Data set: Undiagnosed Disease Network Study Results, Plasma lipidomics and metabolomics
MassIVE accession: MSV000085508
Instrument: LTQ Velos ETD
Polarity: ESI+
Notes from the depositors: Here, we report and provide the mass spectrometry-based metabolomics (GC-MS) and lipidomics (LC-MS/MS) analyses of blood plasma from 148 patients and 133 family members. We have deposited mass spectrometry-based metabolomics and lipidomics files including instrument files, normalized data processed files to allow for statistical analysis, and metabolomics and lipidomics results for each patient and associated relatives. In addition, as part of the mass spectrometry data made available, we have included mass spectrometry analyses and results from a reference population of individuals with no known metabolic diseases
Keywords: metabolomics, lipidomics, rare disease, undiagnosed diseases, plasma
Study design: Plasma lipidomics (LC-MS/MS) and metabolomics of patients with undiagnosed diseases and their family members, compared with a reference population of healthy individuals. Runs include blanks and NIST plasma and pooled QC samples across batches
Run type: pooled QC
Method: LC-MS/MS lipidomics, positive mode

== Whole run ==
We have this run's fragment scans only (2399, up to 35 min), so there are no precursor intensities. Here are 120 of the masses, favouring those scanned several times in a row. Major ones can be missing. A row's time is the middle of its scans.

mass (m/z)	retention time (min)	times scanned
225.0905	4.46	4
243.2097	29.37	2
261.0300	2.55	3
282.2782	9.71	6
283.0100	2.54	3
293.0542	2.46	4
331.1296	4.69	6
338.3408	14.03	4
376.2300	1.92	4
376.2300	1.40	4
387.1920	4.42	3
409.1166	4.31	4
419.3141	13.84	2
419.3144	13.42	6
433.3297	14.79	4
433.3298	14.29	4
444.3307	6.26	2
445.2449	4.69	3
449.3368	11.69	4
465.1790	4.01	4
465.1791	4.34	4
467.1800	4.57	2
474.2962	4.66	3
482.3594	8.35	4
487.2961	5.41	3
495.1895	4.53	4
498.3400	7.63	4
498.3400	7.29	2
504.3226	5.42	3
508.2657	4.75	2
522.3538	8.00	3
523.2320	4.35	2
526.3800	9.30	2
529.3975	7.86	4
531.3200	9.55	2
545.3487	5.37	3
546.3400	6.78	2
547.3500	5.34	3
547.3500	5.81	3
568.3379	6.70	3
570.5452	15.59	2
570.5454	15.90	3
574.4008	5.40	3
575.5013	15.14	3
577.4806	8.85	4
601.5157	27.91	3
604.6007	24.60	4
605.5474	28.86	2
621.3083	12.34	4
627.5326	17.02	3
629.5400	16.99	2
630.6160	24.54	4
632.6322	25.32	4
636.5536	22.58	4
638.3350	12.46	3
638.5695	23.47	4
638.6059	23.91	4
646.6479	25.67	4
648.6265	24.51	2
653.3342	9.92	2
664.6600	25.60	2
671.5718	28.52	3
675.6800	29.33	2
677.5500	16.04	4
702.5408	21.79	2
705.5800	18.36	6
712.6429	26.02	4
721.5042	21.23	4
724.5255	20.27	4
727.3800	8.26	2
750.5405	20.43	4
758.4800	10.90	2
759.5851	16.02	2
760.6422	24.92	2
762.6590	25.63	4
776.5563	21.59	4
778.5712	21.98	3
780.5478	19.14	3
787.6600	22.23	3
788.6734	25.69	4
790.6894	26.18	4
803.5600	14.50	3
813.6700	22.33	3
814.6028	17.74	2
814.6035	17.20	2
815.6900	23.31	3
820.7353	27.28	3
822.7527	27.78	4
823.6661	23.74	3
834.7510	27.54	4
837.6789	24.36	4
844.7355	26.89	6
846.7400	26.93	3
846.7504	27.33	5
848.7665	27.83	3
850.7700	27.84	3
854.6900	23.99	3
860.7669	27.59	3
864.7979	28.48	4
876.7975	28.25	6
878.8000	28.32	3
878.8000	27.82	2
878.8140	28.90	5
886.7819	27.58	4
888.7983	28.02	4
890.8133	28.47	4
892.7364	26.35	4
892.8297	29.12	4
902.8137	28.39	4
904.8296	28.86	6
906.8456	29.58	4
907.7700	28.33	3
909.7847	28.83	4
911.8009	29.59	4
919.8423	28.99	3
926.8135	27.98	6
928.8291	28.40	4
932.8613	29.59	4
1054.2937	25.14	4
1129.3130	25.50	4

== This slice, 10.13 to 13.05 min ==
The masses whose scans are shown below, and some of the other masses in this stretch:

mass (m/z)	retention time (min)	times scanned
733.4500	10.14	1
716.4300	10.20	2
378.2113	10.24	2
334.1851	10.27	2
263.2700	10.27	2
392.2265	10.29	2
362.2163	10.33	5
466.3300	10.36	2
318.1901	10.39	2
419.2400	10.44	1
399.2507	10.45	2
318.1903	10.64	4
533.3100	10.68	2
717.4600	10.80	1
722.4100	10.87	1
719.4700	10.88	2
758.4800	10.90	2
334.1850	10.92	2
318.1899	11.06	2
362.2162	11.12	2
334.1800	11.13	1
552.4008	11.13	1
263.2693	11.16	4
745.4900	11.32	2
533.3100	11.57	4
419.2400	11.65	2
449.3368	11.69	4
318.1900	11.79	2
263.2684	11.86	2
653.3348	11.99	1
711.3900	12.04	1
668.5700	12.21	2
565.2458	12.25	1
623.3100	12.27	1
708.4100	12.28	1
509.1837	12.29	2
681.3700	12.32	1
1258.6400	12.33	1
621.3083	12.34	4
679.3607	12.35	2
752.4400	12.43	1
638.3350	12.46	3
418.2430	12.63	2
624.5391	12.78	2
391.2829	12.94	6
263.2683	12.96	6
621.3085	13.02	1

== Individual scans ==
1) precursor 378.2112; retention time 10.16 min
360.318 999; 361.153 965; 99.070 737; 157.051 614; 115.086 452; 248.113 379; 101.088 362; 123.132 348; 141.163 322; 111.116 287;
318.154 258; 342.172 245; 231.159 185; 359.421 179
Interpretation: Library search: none. No formula scored well. Small ions: 141.163 C10H21+, 115.086 C5H11N2O+, 111.116 C8H15+.

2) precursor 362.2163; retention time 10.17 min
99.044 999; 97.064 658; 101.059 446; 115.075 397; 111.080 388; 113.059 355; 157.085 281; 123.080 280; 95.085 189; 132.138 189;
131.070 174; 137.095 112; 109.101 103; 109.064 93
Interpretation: Likely formula C17H28O7 ([M+NH4]+, ion C17H32NO7+).
Fragment ions: 157.085 C8H13O3+ | 137.095 C9H13O+ | 131.070 C6H11O3+ | 123.080 C8H11O+ | 115.075 C6H11O2+ | 113.059 C6H9O2+ | 111.080 C7H11O+ | 109.101 C8H13+ | 109.064 C7H9O+ | 101.059 C5H9O2+ | 99.044 C5H7O2+ | 97.064 C6H9O+ | 95.085 C7H11+

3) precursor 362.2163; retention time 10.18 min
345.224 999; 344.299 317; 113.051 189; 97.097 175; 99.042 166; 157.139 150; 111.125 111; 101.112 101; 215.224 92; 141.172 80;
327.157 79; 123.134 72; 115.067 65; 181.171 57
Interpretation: The ion is C17H32NO7+. A better scan would help confirm this.

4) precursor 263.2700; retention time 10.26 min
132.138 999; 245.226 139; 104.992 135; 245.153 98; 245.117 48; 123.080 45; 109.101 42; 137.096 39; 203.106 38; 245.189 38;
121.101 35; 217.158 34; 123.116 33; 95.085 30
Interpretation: Ion formula probably C14H35N2O2+.
Fragment ions: 132.138 C7H18NO+ loss of C7H17NO | 109.101 C8H13+

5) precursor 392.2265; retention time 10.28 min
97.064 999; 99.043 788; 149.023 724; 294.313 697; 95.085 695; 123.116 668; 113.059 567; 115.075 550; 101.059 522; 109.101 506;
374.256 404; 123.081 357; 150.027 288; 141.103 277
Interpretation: Ion formula probably C18H34NO8+.
Fragment ions: 149.023 C8H5O3+ | 123.116 C9H15+ | 123.081 C8H11O+ | 115.075 C6H11O2+ | 113.059 C6H9O2+ | 109.101 C8H13+ | 101.059 C5H9O2+ | 99.043 C5H7O2+ | 97.064 C6H9O+ | 95.085 C7H11+

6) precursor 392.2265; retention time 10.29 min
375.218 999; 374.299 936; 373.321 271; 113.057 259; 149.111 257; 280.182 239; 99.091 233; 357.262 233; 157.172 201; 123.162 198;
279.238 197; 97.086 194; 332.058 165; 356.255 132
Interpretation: Ion formula probably C18H34NO8+. A better scan would help confirm this.

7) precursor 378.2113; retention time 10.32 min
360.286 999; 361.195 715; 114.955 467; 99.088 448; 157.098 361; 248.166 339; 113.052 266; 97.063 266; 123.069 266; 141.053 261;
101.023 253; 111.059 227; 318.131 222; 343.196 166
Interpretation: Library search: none. No formula scored well. Small ions: 101.023 C4H5O3+.

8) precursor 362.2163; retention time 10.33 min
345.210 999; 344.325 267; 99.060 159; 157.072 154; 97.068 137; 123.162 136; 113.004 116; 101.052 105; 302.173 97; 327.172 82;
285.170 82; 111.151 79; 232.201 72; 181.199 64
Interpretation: The ion is C17H32NO7+. A better scan would help confirm this.

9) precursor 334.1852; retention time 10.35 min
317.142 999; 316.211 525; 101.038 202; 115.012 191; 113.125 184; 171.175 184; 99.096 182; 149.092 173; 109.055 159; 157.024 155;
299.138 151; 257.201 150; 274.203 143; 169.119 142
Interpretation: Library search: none. No formula scored well. Small ions: 171.175 C11H23O+, 149.092 C5H13N2O3+, 101.038 C8H5+.

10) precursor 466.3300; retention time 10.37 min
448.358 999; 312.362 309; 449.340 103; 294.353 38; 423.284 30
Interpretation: The ion is C23H49NO6P+. A better scan would help confirm this. Some main peaks are unassigned, so the spectrum may be mixed.

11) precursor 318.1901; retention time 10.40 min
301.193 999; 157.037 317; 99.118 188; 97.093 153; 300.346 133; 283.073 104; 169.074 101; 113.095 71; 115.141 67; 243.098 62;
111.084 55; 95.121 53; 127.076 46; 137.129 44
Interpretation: The ion is C15H28NO6+. A better scan would help confirm this. Some main peaks are unassigned, so the spectrum may be mixed.

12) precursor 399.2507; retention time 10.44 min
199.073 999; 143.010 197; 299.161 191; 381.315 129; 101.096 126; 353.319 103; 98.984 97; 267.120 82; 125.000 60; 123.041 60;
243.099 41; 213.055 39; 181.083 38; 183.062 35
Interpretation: [M+H]+ of C18H39O7P, probably Tri(butoxyethyl)phosphate, CCCCOCCOP(=O)(OCCOCCCC)OCCOCCCC. Likely class: Organic phosphoric acids and derivatives.
Fragment ions: 299.161 C12H28O6P+ (piece *OP(=O)(OCCOCCCC)OCCOCCCC) | 243.099 C8H20O6P+ loss of C10H20O | 199.073 C6H16O5P+ | 143.010 C2H8O5P+ | 125.000 C2H6O4P+ | 101.096 C6H13O+ (piece *CCOCCCC) | 98.984 H4O4P+
Candidates for C18H39O7P [M+H]+, with the chance of each: 0.89 Tri(butoxyethyl)phosphate, CCCCOCCOP(=O)(OCCOCCCC)OCCOCCCC | 0.11 none of these

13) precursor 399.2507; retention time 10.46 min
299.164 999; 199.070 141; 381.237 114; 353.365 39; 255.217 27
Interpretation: The ion is C18H40O7P+. A better scan would help confirm this.

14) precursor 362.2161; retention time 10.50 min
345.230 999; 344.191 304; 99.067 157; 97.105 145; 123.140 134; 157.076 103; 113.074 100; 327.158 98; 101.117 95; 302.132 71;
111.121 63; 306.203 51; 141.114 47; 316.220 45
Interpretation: The ion is C17H32NO7+. A better scan would help confirm this.

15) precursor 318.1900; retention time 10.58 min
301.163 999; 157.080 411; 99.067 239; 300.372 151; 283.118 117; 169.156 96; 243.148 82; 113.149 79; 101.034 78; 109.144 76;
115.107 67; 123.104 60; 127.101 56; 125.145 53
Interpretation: The ion is C15H28NO6+. A better scan would help confirm this.
Fragment ions: 301.163 C15H25O6+ loss of NH3

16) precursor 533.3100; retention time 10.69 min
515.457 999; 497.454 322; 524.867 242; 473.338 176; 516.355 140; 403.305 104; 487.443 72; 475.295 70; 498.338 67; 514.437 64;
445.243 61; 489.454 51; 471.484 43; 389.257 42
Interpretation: Ion formula probably C30H45O8+. A better scan would help confirm this. Some main peaks are unassigned, so the spectrum may be mixed.

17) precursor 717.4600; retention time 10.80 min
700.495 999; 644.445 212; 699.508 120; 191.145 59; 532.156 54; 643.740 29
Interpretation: Ion formula probably C42H61N4O6+. A better scan would help confirm this. Some main peaks are unassigned, so the spectrum may be mixed.

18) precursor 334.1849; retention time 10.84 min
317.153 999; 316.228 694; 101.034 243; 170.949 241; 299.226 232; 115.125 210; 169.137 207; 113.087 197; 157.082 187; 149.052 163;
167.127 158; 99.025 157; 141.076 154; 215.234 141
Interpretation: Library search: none. No formula scored well. Small ions: 141.076 C5H9N4O+, 101.034 C3H5N2O2+.

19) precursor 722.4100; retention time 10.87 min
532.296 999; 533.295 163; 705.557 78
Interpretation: Ion formula probably C42H57N3NaO6+. A better scan would help confirm this.

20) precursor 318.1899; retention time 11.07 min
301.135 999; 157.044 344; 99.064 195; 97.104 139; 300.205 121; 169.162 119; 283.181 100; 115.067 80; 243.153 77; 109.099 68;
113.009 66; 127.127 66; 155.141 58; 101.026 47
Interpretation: The ion is C15H28NO6+. A better scan would help confirm this. Some main peaks are unassigned, so the spectrum may be mixed.

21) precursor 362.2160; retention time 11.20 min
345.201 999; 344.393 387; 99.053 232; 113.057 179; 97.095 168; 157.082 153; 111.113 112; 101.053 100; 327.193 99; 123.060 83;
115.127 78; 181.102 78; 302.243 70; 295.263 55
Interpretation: The ion is C17H32NO7+. A better scan would help confirm this.

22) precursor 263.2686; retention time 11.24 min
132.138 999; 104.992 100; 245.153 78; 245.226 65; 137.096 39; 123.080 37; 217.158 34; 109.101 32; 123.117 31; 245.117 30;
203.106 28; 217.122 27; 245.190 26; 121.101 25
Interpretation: Ion formula probably C14H35N2O2+.
Fragment ions: 132.138 C7H18NO+ loss of C7H17NO

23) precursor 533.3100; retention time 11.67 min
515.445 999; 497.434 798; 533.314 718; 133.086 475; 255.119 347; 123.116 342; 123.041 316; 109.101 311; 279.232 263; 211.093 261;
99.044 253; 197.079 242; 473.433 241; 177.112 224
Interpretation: Ion formula probably C30H45O8+. A better scan would help confirm this.

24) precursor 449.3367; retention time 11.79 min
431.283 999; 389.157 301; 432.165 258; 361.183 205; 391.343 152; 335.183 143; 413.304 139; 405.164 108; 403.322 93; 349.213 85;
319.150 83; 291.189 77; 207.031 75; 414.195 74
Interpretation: Ion formula probably C26H45N2O4+. A better scan would help confirm this.

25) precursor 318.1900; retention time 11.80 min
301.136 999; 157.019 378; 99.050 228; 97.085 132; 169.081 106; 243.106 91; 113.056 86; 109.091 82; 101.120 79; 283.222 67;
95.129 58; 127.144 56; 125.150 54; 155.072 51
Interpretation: The ion is C15H28NO6+. A better scan would help confirm this. Some main peaks are unassigned, so the spectrum may be mixed.

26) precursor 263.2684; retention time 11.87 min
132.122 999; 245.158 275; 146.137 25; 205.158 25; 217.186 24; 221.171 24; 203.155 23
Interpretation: Ion formula probably C14H35N2O2+. A better scan would help confirm this. Some main peaks are unassigned, so the spectrum may be mixed.

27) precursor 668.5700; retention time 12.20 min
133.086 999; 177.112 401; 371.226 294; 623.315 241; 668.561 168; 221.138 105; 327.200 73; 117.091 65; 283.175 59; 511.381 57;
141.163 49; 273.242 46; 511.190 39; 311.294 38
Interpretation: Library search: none. No formula scored well. Small ions: 133.086 C6H13O3+, 117.091 C6H13O2+. Often a marker: 133.086 (polyethylene glycol unit); isomers are possible.

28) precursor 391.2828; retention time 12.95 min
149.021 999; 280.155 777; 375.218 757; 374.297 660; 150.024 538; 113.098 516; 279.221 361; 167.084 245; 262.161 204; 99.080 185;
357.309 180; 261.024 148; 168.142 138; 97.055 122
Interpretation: Ion formula probably C24H39O4+. Some main peaks are unassigned, so the spectrum may be mixed.

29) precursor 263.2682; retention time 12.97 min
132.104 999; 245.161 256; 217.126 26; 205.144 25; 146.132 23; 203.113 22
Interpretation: Ion formula probably C14H35N2O2+. A better scan would help confirm this. Some main peaks are unassigned, so the spectrum may be mixed.

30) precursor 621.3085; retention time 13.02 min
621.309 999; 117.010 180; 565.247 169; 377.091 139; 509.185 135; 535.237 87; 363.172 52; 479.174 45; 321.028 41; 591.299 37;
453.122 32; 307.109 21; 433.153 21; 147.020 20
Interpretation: Likely formula C33H50O7P2 ([M+H]+, ion C33H51O7P2+). A better scan would help confirm this.
Fragment ions: 621.309 precursor | 591.299 C32H49O6P2+ loss of CH2O | 565.247 C29H43O7P2+ loss of C4H8 | 535.237 C28H41O6P2+ loss of C5H10O | 509.185 C25H35O7P2+ loss of C8H16 | 479.174 C24H33O6P2+ loss of C9H18O | 453.122 C21H27O7P2+ loss of C12H24 | 433.153 C19H31O7P2+ loss of C14H20 | 377.091 C15H23O7P2+ | 363.172 C20H28O4P+ | 321.028 C11H15O7P2+ | 307.109 C16H20O4P+ | 147.020 C5H8O3P+
Candidates for C33H50O7P2 [M+H]+, with the chance of each: 0.29 CC(C)(C)c1ccc(OP2OCC3(CO2)COP(=O)(Oc2ccc(C(C)(C)C)cc2C(C)(C)C)OC3)c(C(C)(C)C)c1 | 0.03 CC(C)(C)c1ccc(OP2(=O)OCC3(CO2)COP(=O)(c2ccc(C(C)(C)C)cc2C(C)(C)C)OC3)c(C(C)(C)C)c1 (in silico) | 0.68 none of these

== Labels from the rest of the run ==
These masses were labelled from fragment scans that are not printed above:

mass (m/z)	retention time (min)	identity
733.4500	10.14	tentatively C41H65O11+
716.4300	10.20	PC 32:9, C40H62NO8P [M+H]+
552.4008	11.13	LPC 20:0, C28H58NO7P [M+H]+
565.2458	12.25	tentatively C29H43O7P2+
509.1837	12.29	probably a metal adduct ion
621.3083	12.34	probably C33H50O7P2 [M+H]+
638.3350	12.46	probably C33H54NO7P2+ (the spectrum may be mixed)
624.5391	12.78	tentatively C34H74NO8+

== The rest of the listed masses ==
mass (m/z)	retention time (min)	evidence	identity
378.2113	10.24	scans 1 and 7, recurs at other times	unknown (perhaps background, or a peak's tail)
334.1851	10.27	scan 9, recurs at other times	unknown (perhaps background, or a peak's tail)
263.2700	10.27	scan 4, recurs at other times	tentatively C14H35N2O2+ (perhaps background, or a peak's tail)
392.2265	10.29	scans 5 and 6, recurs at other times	tentatively C18H34NO8+ (perhaps background, or a peak's tail)
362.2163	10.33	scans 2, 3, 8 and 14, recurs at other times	probably C17H28O7 [M+NH4]+ (perhaps background, or a peak's tail)
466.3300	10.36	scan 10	probably C23H49NO6P+ (the spectrum may be mixed)
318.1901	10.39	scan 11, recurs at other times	probably C15H28NO6+ (the spectrum may be mixed) (perhaps background, or a peak's tail)
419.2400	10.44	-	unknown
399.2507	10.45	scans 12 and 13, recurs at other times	likely Tri(butoxyethyl)phosphate, C18H39O7P [M+H]+, usually a lab contaminant (perhaps background, or a peak's tail)
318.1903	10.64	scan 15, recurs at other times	probably C15H28NO6+ (perhaps background, or a peak's tail)
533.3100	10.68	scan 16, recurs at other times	tentatively C30H45O8+ (the spectrum may be mixed) (perhaps background, or a peak's tail)
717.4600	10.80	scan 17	tentatively C42H61N4O6+ (the spectrum may be mixed)
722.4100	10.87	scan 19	tentatively C42H57N3NaO6+
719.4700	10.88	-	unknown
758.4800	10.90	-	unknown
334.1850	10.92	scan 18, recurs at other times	unknown (perhaps background, or a peak's tail)
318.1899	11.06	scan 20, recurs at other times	probably C15H28NO6+ (the spectrum may be mixed) (perhaps background, or a peak's tail)
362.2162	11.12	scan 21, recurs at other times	probably C17H32NO7+ (perhaps background, or a peak's tail)
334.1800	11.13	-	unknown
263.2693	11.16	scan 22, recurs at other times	tentatively C14H35N2O2+ (perhaps background, or a peak's tail)
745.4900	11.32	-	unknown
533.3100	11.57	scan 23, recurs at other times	tentatively C30H45O8+ (perhaps background, or a peak's tail)
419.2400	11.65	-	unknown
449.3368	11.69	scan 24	tentatively C26H45N2O4+
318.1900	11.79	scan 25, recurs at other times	probably C15H28NO6+ (the spectrum may be mixed) (perhaps background, or a peak's tail)
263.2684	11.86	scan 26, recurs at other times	tentatively C14H35N2O2+ (the spectrum may be mixed) (perhaps background, or a peak's tail)
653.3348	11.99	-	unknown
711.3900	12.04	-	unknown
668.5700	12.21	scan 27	unknown
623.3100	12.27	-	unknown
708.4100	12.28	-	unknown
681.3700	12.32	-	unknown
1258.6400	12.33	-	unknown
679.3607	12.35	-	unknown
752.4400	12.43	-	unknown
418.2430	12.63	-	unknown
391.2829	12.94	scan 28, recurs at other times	tentatively C24H39O4+ (the spectrum may be mixed) (perhaps background, or a peak's tail)
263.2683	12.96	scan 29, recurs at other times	tentatively C14H35N2O2+ (the spectrum may be mixed) (perhaps background, or a peak's tail)
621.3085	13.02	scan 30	probably C33H50O7P2 [M+H]+